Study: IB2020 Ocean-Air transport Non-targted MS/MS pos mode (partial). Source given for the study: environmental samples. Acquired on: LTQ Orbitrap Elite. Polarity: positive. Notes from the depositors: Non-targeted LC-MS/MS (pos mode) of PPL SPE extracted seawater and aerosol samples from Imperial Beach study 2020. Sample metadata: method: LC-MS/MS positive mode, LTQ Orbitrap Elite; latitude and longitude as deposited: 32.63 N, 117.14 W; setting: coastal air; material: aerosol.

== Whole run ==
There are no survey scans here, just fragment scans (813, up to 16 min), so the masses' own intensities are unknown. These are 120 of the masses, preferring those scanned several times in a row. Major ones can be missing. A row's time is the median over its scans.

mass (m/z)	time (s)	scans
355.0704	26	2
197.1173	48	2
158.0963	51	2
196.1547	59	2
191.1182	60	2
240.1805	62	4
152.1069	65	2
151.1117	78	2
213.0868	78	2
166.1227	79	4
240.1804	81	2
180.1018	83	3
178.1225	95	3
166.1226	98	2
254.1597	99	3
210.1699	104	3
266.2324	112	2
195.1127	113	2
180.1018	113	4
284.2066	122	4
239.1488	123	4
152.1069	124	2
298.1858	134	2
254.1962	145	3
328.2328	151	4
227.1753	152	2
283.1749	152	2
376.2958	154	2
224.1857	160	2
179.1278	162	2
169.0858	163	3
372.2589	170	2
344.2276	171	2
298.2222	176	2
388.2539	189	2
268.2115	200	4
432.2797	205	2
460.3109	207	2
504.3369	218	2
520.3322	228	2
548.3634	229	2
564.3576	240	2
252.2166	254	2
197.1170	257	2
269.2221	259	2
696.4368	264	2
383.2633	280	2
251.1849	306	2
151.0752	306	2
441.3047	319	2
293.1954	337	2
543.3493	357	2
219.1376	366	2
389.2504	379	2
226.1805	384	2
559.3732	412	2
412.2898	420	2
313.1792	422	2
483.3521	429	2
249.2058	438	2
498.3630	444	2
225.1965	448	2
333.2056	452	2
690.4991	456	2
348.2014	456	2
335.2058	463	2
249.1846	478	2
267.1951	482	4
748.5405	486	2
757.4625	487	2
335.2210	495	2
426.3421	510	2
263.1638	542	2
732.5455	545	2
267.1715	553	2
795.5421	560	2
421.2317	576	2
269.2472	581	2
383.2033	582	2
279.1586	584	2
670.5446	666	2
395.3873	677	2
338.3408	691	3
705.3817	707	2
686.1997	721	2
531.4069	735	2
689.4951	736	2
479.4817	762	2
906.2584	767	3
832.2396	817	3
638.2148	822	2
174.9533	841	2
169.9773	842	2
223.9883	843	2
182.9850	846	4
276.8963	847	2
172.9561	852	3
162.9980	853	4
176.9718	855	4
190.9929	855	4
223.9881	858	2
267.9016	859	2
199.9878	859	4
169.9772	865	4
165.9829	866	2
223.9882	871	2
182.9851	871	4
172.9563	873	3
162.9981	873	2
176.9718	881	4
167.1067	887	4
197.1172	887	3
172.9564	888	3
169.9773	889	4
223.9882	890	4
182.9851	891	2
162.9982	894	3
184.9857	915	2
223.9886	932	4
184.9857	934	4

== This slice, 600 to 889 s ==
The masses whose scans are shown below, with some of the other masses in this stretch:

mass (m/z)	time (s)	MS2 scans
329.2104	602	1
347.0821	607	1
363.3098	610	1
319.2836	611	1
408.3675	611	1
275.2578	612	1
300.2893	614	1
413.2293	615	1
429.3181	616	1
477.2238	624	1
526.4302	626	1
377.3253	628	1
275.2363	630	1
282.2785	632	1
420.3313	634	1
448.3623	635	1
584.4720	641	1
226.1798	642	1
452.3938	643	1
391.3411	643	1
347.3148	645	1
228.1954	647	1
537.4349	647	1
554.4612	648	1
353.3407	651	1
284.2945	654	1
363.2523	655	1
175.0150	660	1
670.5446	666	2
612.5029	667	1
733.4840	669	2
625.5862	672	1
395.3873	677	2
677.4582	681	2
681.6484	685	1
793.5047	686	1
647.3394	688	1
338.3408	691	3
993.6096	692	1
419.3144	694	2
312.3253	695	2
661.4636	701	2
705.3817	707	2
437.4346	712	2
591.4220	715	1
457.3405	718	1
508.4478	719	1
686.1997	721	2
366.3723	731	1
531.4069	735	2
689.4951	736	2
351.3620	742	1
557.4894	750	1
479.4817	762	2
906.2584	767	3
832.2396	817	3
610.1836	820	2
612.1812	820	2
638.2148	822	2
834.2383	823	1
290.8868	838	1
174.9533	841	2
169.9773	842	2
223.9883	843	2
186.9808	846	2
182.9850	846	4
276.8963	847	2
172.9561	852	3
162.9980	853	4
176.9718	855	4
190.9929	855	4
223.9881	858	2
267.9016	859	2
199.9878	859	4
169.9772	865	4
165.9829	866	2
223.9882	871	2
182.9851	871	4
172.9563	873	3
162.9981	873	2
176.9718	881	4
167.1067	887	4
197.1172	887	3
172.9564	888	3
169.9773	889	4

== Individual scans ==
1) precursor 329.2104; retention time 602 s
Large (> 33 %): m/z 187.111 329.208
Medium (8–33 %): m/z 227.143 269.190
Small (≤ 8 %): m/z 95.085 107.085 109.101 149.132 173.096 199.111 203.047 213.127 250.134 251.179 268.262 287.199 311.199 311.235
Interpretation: The ion is C21H29O3+.
Peak formulas, by exact mass: m/z 187.111 C13H15O+; m/z 199.111 C14H15O+; m/z 213.127 C15H17O+; m/z 227.143 C16H19O+; m/z 269.190 C19H25O+ loss of C2H4O2; m/z 311.199 C21H27O2+ loss of H2O; m/z 329.208 C21H29O3+ precursor

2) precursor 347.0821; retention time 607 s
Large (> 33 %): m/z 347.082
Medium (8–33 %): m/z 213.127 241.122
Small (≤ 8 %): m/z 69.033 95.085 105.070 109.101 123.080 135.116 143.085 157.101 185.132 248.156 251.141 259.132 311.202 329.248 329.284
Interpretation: Tentative formulas, best first: C14H20ClN2O4S+ 0.19. Fragments with one fitting formula: 143.085 C11H11+, 123.080 C8H11O+, 109.101 C8H13+, 105.070 C8H9+, 95.085 C7H11+, 69.033 C4H5O+.

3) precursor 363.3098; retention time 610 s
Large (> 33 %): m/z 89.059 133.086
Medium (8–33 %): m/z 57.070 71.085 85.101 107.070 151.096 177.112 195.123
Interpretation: The ion is C20H43O5+.
Peak formulas, by exact mass: m/z 57.070 C4H9+; m/z 71.085 C5H11+; m/z 85.101 C6H13+; m/z 107.070 C4H11O3+; m/z 151.096 C6H15O4+; m/z 195.123 C8H19O5+

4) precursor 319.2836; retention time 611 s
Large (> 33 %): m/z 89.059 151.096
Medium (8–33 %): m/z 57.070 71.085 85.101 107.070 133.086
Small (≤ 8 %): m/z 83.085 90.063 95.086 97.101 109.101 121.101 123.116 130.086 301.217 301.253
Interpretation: Formula C18H38O4, ion [M+H]+. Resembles Triethylene Glycol Monododecyl Ether (C(CCCCCCCCCC)COCCOCCOCCO) but not peak for peak; possibly an isomer. Chain, branch and double-bond positions are not determined.
Peak formulas, by exact mass: m/z 57.070 C4H9+; m/z 71.085 C5H11+; m/z 85.101 C6H13+; m/z 97.101 C7H13+; m/z 107.070 C4H11O3+; m/z 151.096 C6H15O4+

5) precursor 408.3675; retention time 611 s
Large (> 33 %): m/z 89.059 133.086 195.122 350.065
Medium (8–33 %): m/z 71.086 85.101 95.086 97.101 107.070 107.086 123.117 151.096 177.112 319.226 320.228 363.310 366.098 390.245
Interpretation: Ion C22H50NO5+, likely [M+NH4]+ of C22H46O5; structure open.
Peak formulas, by exact mass: m/z 71.086 C5H11+; m/z 85.101 C6H13+; m/z 95.086 C7H11+; m/z 97.101 C7H13+; m/z 107.070 C4H11O3+; m/z 107.086 C8H11+; m/z 123.117 C9H15+; m/z 151.096 C6H15O4+; m/z 195.122 C8H19O5+; m/z 363.310 C20H43O5+ loss of C2H7N
Candidates for C22H46O5 [M+NH4]+, with the chance of each: 0.38 2-[2-[2-(2-tetradecoxyethoxy)ethoxy]ethoxy]ethanol, CCCCCCCCCCCCCCOCCOCCOCCOCCO; 0.62 something else

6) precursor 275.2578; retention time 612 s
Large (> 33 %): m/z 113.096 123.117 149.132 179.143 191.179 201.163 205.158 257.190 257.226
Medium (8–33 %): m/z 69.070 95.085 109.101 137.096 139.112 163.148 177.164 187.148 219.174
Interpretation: The ion is C16H35O3+. This scan alone may not settle the call.

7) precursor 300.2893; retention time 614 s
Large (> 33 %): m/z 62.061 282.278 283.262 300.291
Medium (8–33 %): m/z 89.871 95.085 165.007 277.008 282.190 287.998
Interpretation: NAE 16:0, C18H37NO2, [M+H]+; N-acylethanolamine by its class-specific fragments.
Peak formulas, by exact mass: m/z 62.061 C2H8NO+; m/z 95.085 C7H11+; m/z 282.278 C18H36NO+ loss of H2O; m/z 283.262 C18H35O2+ loss of NH3; m/z 300.291 C18H38NO2+ precursor

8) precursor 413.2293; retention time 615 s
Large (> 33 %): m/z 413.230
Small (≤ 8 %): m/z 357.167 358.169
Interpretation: Ion formula probably C23H34NaO5+. This scan alone may not settle the call.
Peak formulas, by exact mass: m/z 357.167 C19H26NaO5+ loss of C4H8; m/z 413.230 C23H34NaO5+ precursor

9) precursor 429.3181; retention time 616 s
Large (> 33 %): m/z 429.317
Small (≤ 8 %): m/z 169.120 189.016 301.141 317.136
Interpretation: Ion formula probably C22H46NaO6+. This ion alone may not settle the call.

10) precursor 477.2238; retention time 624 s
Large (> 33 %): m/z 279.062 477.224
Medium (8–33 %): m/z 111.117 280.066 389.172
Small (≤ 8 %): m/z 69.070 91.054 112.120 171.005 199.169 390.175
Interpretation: [M+Na]+ of C27H34O6; a weak lead is CC(C)C(=O)OCC(C)(C)C(OC(=O)c1ccccc1C(=O)OCc1ccccc1)C(C)C or something close to it.
Peak formulas, by exact mass: m/z 69.070 C5H9+; m/z 111.117 C8H15+; m/z 279.062 C15H12NaO4+; m/z 389.172 C23H26NaO4+ loss of C4H8O2; m/z 477.224 C27H34NaO6+ precursor

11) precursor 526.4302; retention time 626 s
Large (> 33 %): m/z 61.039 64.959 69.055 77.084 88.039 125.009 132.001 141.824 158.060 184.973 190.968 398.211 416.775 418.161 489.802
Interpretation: The ion is C27H60NO8+. This scan alone may not settle the call.

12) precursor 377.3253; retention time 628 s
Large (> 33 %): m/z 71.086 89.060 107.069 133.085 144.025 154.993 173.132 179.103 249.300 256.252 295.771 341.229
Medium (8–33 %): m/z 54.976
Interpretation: Ion formula probably C21H45O5+.
Peak formulas, by exact mass: m/z 71.086 C5H11+; m/z 107.069 C4H11O3+; m/z 173.132 C13H17+
Candidates for C21H44O5 [M+H]+, with the chance of each: 0.14 2-[2-[2-(2-tridecoxyethoxy)ethoxy]ethoxy]ethanol, CCCCCCCCCCCCCOCCOCCOCCOCCO; 0.04 2-[2-[2-(2-tridecan-7-yloxyethoxy)ethoxy]ethoxy]ethanol, CCCCCCC(CCCCCC)OCCOCCOCCOCCO; 0.04 2-[2-[2-[2-(11-methyldodecoxy)ethoxy]ethoxy]ethoxy]ethanol, CC(C)CCCCCCCCCCOCCOCCOCCOCCO; 0.04 CCCCCCCCOCCOCCOCCOCCOCC(C)CC; 0.04 2-[2-[2-(2-tridecan-6-yloxyethoxy)ethoxy]ethoxy]ethanol, CCCCCCCC(CCCCC)OCCOCCOCCOCCO; 0.70 something else

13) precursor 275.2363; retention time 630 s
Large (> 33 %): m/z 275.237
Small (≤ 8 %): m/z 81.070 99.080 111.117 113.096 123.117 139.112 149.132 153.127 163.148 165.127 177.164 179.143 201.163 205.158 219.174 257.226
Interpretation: The ion is C19H31O+.
Peak formulas, by exact mass: m/z 81.070 C6H9+; m/z 99.080 C6H11O+; m/z 111.117 C8H15+; m/z 113.096 C7H13O+; m/z 123.117 C9H15+; m/z 139.112 C9H15O+; m/z 149.132 C11H17+; m/z 153.127 C10H17O+; m/z 163.148 C12H19+; m/z 165.127 C11H17O+; m/z 177.164 C13H21+ loss of C6H10O; m/z 179.143 C12H19O+ loss of C7H12; m/z 201.163 C15H21+ loss of C4H10O; m/z 205.158 C14H21O+ loss of C5H10; m/z 219.174 C15H23O+ loss of C4H8; m/z 257.226 C19H29+ loss of H2O; m/z 275.237 C19H31O+ precursor

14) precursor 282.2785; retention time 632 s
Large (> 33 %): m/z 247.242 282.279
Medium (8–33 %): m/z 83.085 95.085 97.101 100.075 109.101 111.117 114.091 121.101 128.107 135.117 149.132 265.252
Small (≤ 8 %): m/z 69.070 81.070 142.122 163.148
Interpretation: A weak lead: FA 18:1 amide, C18H35NO, [M+H]+.
Peak formulas, by exact mass: m/z 69.070 C5H9+; m/z 81.070 C6H9+; m/z 83.085 C6H11+; m/z 95.085 C7H11+; m/z 97.101 C7H13+; m/z 100.075 C5H10NO+; m/z 109.101 C8H13+; m/z 111.117 C8H15+; m/z 114.091 C6H12NO+; m/z 121.101 C9H13+; m/z 128.107 C7H14NO+; m/z 135.117 C10H15+; m/z 142.122 C8H16NO+; m/z 149.132 C11H17+; m/z 247.242 C18H31+ loss of H2O + NH3; m/z 265.252 C18H33O+ loss of NH3; m/z 282.279 C18H36NO+ precursor

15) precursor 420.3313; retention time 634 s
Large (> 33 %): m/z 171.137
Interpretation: Ion C22H46NO6+, likely [M+NH4]+ of C22H42O6; structure open.
Peak formulas, by exact mass: m/z 171.137 C10H19O2+
Candidates for C22H42O6 [M+NH4]+, with the chance of each: 0.13 Triethylene glycol bis(2-ethylhexanoate), CCCCC(CC)C(=O)OCCOCCOCCOC(=O)C(CC)CCCC; 0.05 2-[2-(2-octanoyloxyethoxy)ethoxy]ethyl octanoate, CCCCCCCC(=O)OCCOCCOCCOC(=O)CCCCCCC; 0.82 something else

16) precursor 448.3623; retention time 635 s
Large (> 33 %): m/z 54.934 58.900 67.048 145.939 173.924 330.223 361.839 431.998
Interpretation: Ion formula probably C24H50NO6+. This scan alone may not settle the call.

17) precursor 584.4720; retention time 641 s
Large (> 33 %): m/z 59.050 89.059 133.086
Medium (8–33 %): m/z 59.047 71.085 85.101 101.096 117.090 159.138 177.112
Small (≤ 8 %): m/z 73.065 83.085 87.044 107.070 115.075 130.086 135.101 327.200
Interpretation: Ion C30H66NO9+, likely [M+NH4]+ of C30H62O9; structure open. Class: Organooxygen compounds.
Peak formulas, by exact mass: m/z 59.050 C3H7O+; m/z 71.085 C5H11+; m/z 73.065 C4H9O+; m/z 83.085 C6H11+; m/z 85.101 C6H13+; m/z 87.044 C4H7O2+; m/z 89.059 C4H9O2+; m/z 101.096 C6H13O+; m/z 107.070 C4H11O3+; m/z 115.075 C6H11O2+; m/z 117.090 C6H13O2+; m/z 133.086 C6H13O3+; m/z 135.101 C6H15O3+; m/z 159.138 C9H19O2+; m/z 177.112 C8H17O4+; m/z 327.200 C14H31O8+

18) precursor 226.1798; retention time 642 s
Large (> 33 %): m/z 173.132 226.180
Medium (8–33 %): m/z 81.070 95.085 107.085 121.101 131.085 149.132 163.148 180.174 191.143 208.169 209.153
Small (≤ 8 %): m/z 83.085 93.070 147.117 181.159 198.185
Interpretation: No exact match. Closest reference: Brassylic acid, O=C(O)CCCCCCCCCCCC(=O)O ([M+H-H2O]+ 227.1642), shifted by -0.9840 (+HN -O). Ion formula C13H24NO2+. Treat the relationship as a lead only.
Peak formulas, by exact mass: m/z 81.070 C6H9+; m/z 83.085 C6H11+; m/z 93.070 C7H9+; m/z 95.085 C7H11+; m/z 107.085 C8H11+; m/z 121.101 C9H13+; m/z 131.085 C10H11+; m/z 147.117 C11H15+; m/z 149.132 C11H17+ loss of C2H7NO2; m/z 163.148 C12H19+ loss of CH5NO2; m/z 173.132 C13H17+ loss of 2 H2O + NH3; m/z 180.174 C12H22N+ loss of CH2O2; m/z 181.159 C12H21O+ loss of CH3NO; m/z 191.143 C13H19O+ loss of H2O + NH3; m/z 208.169 C13H22NO+ loss of H2O; m/z 209.153 C13H21O2+ loss of NH3; m/z 226.180 C13H24NO2+ precursor

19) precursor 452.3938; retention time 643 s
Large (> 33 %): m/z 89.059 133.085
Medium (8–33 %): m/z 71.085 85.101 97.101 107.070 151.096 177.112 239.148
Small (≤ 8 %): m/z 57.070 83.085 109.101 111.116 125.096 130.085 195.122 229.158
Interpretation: Likely CCCCCCCCCCCCCCOCCOCCOCCOCCOCCO or a close isomer (C24H50O6, [M+NH4]+).
Peak formulas, by exact mass: m/z 57.070 C4H9+; m/z 71.085 C5H11+; m/z 83.085 C6H11+; m/z 85.101 C6H13+; m/z 97.101 C7H13+; m/z 107.070 C4H11O3+; m/z 109.101 C8H13+; m/z 111.116 C8H15+; m/z 125.096 C8H13O+; m/z 151.096 C6H15O4+; m/z 195.122 C8H19O5+; m/z 239.148 C10H23O6+

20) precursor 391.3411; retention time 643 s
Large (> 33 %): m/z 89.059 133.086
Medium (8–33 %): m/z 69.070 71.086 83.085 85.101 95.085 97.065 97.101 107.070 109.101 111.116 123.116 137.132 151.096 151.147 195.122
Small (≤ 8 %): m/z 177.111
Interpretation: [M+H]+ of C22H46O5; a weak lead is 2-[2-[2-(2-tetradecoxyethoxy)ethoxy]ethoxy]ethanol, CCCCCCCCCCCCCCOCCOCCOCCOCCO or something close to it.
Peak formulas, by exact mass: m/z 69.070 C5H9+; m/z 71.086 C5H11+; m/z 83.085 C6H11+; m/z 85.101 C6H13+; m/z 95.085 C7H11+; m/z 97.065 C6H9O+; m/z 97.101 C7H13+; m/z 107.070 C4H11O3+; m/z 109.101 C8H13+; m/z 111.116 C8H15+; m/z 123.116 C9H15+; m/z 137.132 C10H17+; m/z 151.096 C6H15O4+; m/z 151.147 C11H19+; m/z 195.122 C8H19O5+

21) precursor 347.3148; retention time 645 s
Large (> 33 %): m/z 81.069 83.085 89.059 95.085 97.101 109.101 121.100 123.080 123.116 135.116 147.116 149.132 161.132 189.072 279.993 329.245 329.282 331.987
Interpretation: Ion C20H43O4+, likely [M+H]+ of C20H42O4; structure open.
Peak formulas, by exact mass: m/z 81.069 C6H9+; m/z 83.085 C6H11+; m/z 95.085 C7H11+; m/z 97.101 C7H13+; m/z 109.101 C8H13+; m/z 121.100 C9H13+; m/z 123.080 C8H11O+; m/z 123.116 C9H15+; m/z 135.116 C10H15+; m/z 147.116 C11H15+; m/z 149.132 C11H17+; m/z 161.132 C12H17+
Candidates for C20H42O4 [M+H]+, with the chance of each: 0.19 2-[2-(2-tetradecoxyethoxy)ethoxy]ethanol, CCCCCCCCCCCCCCOCCOCCOCCO; 0.81 something else

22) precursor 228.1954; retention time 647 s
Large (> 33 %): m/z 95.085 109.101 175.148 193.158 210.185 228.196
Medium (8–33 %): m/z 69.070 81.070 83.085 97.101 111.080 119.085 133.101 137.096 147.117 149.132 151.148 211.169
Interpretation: The ion is C13H26NO2+. Class: Fatty Acyls.
Peak formulas, by exact mass: m/z 69.070 C5H9+; m/z 81.070 C6H9+; m/z 83.085 C6H11+; m/z 95.085 C7H11+; m/z 97.101 C7H13+; m/z 109.101 C8H13+; m/z 111.080 C7H11O+; m/z 119.085 C9H11+; m/z 133.101 C10H13+; m/z 147.117 C11H15+; m/z 149.132 C11H17+; m/z 151.148 C11H19+ loss of C2H7NO2; m/z 175.148 C13H19+ loss of 2 H2O + NH3; m/z 193.158 C13H21O+ loss of H2O + NH3; m/z 210.185 C13H24NO+ loss of H2O; m/z 211.169 C13H23O2+ loss of NH3; m/z 228.196 C13H26NO2+ precursor

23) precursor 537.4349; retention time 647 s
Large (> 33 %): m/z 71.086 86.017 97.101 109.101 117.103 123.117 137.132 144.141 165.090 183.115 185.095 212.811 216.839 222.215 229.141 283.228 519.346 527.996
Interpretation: Ion formula probably C29H61O8+. This scan alone may not settle the call.

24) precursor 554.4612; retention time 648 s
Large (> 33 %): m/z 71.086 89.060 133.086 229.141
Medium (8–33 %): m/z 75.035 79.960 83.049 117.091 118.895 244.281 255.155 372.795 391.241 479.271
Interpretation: [M+NH4]+ of C29H60O8; a weak lead is CCCCCCCCCCCCCCCOCCOCCOCCOCCOCCOCCOCCO or something close to it.
Peak formulas, by exact mass: m/z 71.086 C5H11+; m/z 83.049 C5H7O+; m/z 117.091 C6H13O2+
Candidates for C29H60O8 [M+NH4]+, with the chance of each: 0.34 CCCCCCCCCCCCCCCOCCOCCOCCOCCOCCOCCOCCO; 0.14 CCCCCCCCCCOCCOCCOCCOCCOCCOCCOCCOCCCCC; 0.05 CCCCCCCCOCCOCCOCCOCCOCCOCCOCCOCCCCCCC; 0.03 CCCCCCCCCCOCCOCCOCCOCCOCCOCCOCCOCC(C)CC; 0.44 something else

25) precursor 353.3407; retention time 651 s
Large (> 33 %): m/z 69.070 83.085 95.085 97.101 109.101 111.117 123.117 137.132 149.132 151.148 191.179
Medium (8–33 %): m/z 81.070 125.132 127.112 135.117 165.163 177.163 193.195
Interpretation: Ion C23H45O2+, likely [M+H]+ of C23H44O2; structure open.
Peak formulas, by exact mass: m/z 69.070 C5H9+; m/z 81.070 C6H9+; m/z 83.085 C6H11+; m/z 95.085 C7H11+; m/z 97.101 C7H13+; m/z 109.101 C8H13+; m/z 111.117 C8H15+; m/z 123.117 C9H15+; m/z 125.132 C9H17+; m/z 127.112 C8H15O+; m/z 135.117 C10H15+; m/z 137.132 C10H17+; m/z 149.132 C11H17+; m/z 151.148 C11H19+; m/z 165.163 C12H21+; m/z 177.163 C13H21+; m/z 191.179 C14H23+; m/z 193.195 C14H25+

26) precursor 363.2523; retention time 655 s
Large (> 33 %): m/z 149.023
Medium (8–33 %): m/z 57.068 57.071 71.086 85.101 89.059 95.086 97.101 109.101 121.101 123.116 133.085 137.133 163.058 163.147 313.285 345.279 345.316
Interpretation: Ion C22H35O4+, likely [M+H]+ of C22H34O4; structure open.
Peak formulas, by exact mass: m/z 57.071 C4H9+; m/z 71.086 C5H11+; m/z 85.101 C6H13+; m/z 95.086 C7H11+; m/z 97.101 C7H13+; m/z 109.101 C8H13+; m/z 121.101 C9H13+; m/z 123.116 C9H15+; m/z 137.133 C10H17+; m/z 149.023 C8H5O3+; m/z 163.147 C12H19+

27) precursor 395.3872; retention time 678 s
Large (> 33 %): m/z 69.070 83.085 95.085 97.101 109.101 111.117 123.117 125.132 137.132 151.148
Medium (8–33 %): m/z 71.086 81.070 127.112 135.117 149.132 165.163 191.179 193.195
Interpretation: Ion C26H51O2+, likely [M+H]+ of C26H50O2; structure open.
Peak formulas, by exact mass: m/z 69.070 C5H9+; m/z 71.086 C5H11+; m/z 81.070 C6H9+; m/z 83.085 C6H11+; m/z 95.085 C7H11+; m/z 97.101 C7H13+; m/z 109.101 C8H13+; m/z 111.117 C8H15+; m/z 123.117 C9H15+; m/z 125.132 C9H17+; m/z 127.112 C8H15O+; m/z 135.117 C10H15+; m/z 137.132 C10H17+; m/z 149.132 C11H17+; m/z 151.148 C11H19+; m/z 165.163 C12H21+; m/z 191.179 C14H23+; m/z 193.195 C14H25+

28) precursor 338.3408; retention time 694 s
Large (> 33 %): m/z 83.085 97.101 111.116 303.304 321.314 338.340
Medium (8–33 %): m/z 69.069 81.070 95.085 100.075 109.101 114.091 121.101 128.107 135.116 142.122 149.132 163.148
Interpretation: [M+H]+ of FA 22:1 amide, C22H43NO; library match, given at the level the spectrum supports.
Peak formulas, by exact mass: m/z 69.069 C5H9+; m/z 81.070 C6H9+; m/z 83.085 C6H11+; m/z 95.085 C7H11+; m/z 97.101 C7H13+; m/z 100.075 C5H10NO+; m/z 109.101 C8H13+; m/z 111.116 C8H15+; m/z 114.091 C6H12NO+; m/z 121.101 C9H13+; m/z 128.107 C7H14NO+; m/z 135.116 C10H15+; m/z 142.122 C8H16NO+; m/z 149.132 C11H17+; m/z 163.148 C12H19+; m/z 303.304 C22H39+ loss of H2O + NH3; m/z 321.314 C22H41O+ loss of NH3; m/z 338.340 C22H44NO+ precursor

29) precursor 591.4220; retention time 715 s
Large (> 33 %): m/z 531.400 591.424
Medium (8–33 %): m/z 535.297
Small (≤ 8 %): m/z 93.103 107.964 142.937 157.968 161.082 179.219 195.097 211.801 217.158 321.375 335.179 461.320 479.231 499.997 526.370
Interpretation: Ion formula probably C33H60NaO7+.
Peak formulas, by exact mass: m/z 531.400 C31H56NaO5+ loss of C2H4O2; m/z 591.424 C33H60NaO7+ precursor

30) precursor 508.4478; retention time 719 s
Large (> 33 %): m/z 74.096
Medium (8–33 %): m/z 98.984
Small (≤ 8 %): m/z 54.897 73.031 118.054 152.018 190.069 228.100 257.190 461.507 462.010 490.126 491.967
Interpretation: Tentative formulas, best first: C28H63NO4P+ 0.73. Under C28H63NO4P+: assigned ions: 98.984 H4O4P+, 74.096 C4H12N+.

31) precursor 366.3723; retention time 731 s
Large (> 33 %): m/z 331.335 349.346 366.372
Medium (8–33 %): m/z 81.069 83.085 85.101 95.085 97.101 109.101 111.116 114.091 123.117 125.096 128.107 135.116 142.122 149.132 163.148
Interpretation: Ion C24H48NO+, likely [M+H]+ of C24H47NO; structure open. Class: Fatty Acyls.
Peak formulas, by exact mass: m/z 81.069 C6H9+; m/z 83.085 C6H11+; m/z 85.101 C6H13+; m/z 95.085 C7H11+; m/z 97.101 C7H13+; m/z 109.101 C8H13+; m/z 111.116 C8H15+; m/z 114.091 C6H12NO+; m/z 123.117 C9H15+; m/z 125.096 C8H13O+; m/z 128.107 C7H14NO+; m/z 135.116 C10H15+; m/z 142.122 C8H16NO+; m/z 149.132 C11H17+; m/z 163.148 C12H19+; m/z 331.335 C24H43+ loss of H2O + NH3; m/z 349.346 C24H45O+ loss of NH3; m/z 366.372 C24H48NO+ precursor

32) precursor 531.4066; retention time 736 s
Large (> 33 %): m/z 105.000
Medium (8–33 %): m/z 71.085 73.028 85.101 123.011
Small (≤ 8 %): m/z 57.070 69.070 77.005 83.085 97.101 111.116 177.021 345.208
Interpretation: [M+H]+ of C30H58O5S; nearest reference CCCCCCCCCCCCOC(=O)CCSCCC(=O)OCCCCCCC(O)CCCCC, or a close isomer. Chain isomers are possible.
Peak formulas, by exact mass: m/z 71.085 C5H11+; m/z 73.028 C3H5O2+; m/z 77.005 C2H5OS+; m/z 83.085 C6H11+; m/z 85.101 C6H13+; m/z 97.101 C7H13+; m/z 105.000 C3H5O2S+; m/z 111.116 C8H15+; m/z 123.011 C3H7O3S+; m/z 177.021 C6H9O4S+; m/z 345.208 C18H33O4S+

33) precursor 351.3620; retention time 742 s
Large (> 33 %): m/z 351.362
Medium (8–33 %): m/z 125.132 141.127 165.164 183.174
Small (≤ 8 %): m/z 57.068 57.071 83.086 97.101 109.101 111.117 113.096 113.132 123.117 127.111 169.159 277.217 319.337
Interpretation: Ion formula probably C24H47O+.
Peak formulas, by exact mass: m/z 83.086 C6H11+; m/z 97.101 C7H13+; m/z 109.101 C8H13+; m/z 111.117 C8H15+; m/z 113.096 C7H13O+; m/z 113.132 C8H17+; m/z 123.117 C9H15+; m/z 125.132 C9H17+; m/z 127.111 C8H15O+; m/z 141.127 C9H17O+; m/z 165.164 C12H21+; m/z 169.159 C11H21O+; m/z 183.174 C12H23O+; m/z 351.362 C24H47O+ precursor

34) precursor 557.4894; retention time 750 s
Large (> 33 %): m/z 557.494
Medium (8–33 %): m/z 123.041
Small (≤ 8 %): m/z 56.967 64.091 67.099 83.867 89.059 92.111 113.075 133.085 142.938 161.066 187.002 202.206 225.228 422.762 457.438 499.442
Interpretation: Fragments with one fitting formula: 133.085 C6H13O3+, 89.059 C4H9O2+. Commonly read as 133.085 (polyethylene glycol unit), 89.059 (polyethylene glycol unit), though other structures fit.

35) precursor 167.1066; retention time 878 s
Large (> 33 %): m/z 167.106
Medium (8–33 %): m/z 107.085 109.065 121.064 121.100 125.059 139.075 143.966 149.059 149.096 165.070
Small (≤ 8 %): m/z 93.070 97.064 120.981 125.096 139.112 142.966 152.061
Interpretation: Ion C10H15O2+, likely [M+H]+ of C10H14O2; structure open.
Peak formulas, by exact mass: m/z 93.070 C7H9+ loss of C3H6O2; m/z 97.064 C6H9O+ loss of C4H6O; m/z 107.085 C8H11+ loss of C2H4O2; m/z 109.065 C7H9O+ loss of C3H6O; m/z 121.064 C8H9O+ loss of C2H6O; m/z 121.100 C9H13+ loss of CH2O2; m/z 125.059 C7H9O2+ loss of C3H6; m/z 125.096 C8H13O+ loss of C2H2O; m/z 139.075 C8H11O2+ loss of C2H4; m/z 139.112 C9H15O+ loss of CO; m/z 149.096 C10H13O+ loss of H2O; m/z 167.106 C10H15O2+ precursor
Candidates for C10H14O2 [M+H]+, with the chance of each: 0.07 Camphorquinone, CC12CCC(C(=O)C1=O)C2(C)C; 0.04 Oxocamphor, CC1(C)C2CCC1(C=O)C(=O)C2; 0.04 C=C(C)C1CC(=O)C2(C)OC2C1; 0.03 6a-hydroxy-3,6-dimethyl-1,3,3a,4-tetrahydropentalen-2-one, CC1=CCC2C(C)C(=O)CC12O; 0.82 something else

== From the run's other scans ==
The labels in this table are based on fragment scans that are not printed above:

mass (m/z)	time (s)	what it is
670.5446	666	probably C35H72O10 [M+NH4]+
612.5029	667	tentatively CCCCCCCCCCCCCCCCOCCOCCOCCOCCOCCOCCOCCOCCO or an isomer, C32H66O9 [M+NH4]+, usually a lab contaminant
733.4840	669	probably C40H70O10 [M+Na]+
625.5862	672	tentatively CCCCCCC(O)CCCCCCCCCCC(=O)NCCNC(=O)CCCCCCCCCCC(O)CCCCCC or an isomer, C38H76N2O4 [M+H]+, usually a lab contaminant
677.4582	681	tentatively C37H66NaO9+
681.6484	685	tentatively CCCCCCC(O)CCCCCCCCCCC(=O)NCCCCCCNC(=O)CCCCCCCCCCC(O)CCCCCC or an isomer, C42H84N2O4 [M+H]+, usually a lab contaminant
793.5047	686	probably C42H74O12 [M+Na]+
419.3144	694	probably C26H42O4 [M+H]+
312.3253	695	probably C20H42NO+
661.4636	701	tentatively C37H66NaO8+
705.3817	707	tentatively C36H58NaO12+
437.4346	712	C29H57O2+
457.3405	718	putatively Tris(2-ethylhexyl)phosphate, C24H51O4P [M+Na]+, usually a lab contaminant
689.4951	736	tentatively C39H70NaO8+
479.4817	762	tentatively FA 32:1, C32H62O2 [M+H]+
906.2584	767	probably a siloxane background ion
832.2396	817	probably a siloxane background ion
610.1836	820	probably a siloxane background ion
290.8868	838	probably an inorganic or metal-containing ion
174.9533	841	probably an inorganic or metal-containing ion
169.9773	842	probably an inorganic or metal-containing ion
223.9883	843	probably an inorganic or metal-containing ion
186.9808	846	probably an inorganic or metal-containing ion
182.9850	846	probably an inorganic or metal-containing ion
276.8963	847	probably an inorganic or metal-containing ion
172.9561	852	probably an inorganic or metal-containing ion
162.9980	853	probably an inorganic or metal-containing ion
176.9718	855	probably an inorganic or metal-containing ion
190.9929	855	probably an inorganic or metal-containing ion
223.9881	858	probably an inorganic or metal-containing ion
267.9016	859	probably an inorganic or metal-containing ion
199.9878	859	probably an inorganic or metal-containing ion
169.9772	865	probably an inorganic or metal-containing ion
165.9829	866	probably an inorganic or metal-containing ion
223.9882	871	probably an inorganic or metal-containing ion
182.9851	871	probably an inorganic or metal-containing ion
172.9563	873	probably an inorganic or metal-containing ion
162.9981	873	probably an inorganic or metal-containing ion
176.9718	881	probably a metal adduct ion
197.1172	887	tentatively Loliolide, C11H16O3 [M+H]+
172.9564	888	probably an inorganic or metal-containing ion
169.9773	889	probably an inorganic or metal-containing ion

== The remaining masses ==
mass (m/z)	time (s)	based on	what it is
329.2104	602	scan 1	C21H29O3+
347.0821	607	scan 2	no label
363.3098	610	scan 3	C20H43O5+
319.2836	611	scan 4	tentatively Triethylene Glycol Monododecyl Ether or an isomer, C18H38O4 [M+H]+, usually a lab contaminant
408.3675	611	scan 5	probably C22H46O5 [M+NH4]+
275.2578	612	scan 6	probably C16H35O3+
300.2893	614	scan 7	NAE 16:0, C18H37NO2 [M+H]+
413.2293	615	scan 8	tentatively C23H34NaO5+
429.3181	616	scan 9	tentatively C22H46NaO6+
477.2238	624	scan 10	tentatively CC(C)C(=O)OCC(C)(C)C(OC(=O)c1ccccc1C(=O)OCc1ccccc1)C(C)C or an isomer, C27H34O6 [M+Na]+, usually a lab contaminant
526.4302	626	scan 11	probably C27H60NO8+
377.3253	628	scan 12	tentatively C21H45O5+
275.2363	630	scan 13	C19H31O+
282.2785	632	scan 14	tentatively FA 18:1 amide, C18H35NO [M+H]+, usually a lab contaminant
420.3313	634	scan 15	probably C22H42O6 [M+NH4]+
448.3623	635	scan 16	tentatively C24H50NO6+
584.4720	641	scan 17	probably C30H62O9 [M+NH4]+
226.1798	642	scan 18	C13H24NO2+
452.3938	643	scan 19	likely CCCCCCCCCCCCCCOCCOCCOCCOCCOCCO or an isomer, C24H50O6 [M+NH4]+, usually a lab contaminant
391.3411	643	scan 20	tentatively 2-[2-[2-(2-tetradecoxyethoxy)ethoxy]ethoxy]ethanol or an isomer, C22H46O5 [M+H]+, usually a lab contaminant
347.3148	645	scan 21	probably C20H42O4 [M+H]+
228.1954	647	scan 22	C13H26NO2+
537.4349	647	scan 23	tentatively C29H61O8+
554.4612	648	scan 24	tentatively CCCCCCCCCCCCCCCOCCOCCOCCOCCOCCOCCOCCO or an isomer, C29H60O8 [M+NH4]+, usually a lab contaminant
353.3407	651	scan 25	probably C23H44O2 [M+H]+
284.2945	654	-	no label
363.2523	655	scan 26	probably C22H34O4 [M+H]+
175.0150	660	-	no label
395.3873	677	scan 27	probably C26H50O2 [M+H]+
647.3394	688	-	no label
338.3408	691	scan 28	putatively FA 22:1 amide, C22H43NO [M+H]+, usually a lab contaminant
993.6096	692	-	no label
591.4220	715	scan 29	tentatively C33H60NaO7+
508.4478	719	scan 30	no label
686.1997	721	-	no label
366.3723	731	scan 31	probably C24H47NO [M+H]+
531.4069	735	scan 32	tentatively CCCCCCCCCCCCOC(=O)CCSCCC(=O)OCCCCCCC(O)CCCCC or an isomer, C30H58O5S [M+H]+, usually a lab contaminant
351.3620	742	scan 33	tentatively C24H47O+
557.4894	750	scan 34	no label
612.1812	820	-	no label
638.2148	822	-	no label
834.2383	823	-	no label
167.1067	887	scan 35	probably C10H14O2 [M+H]+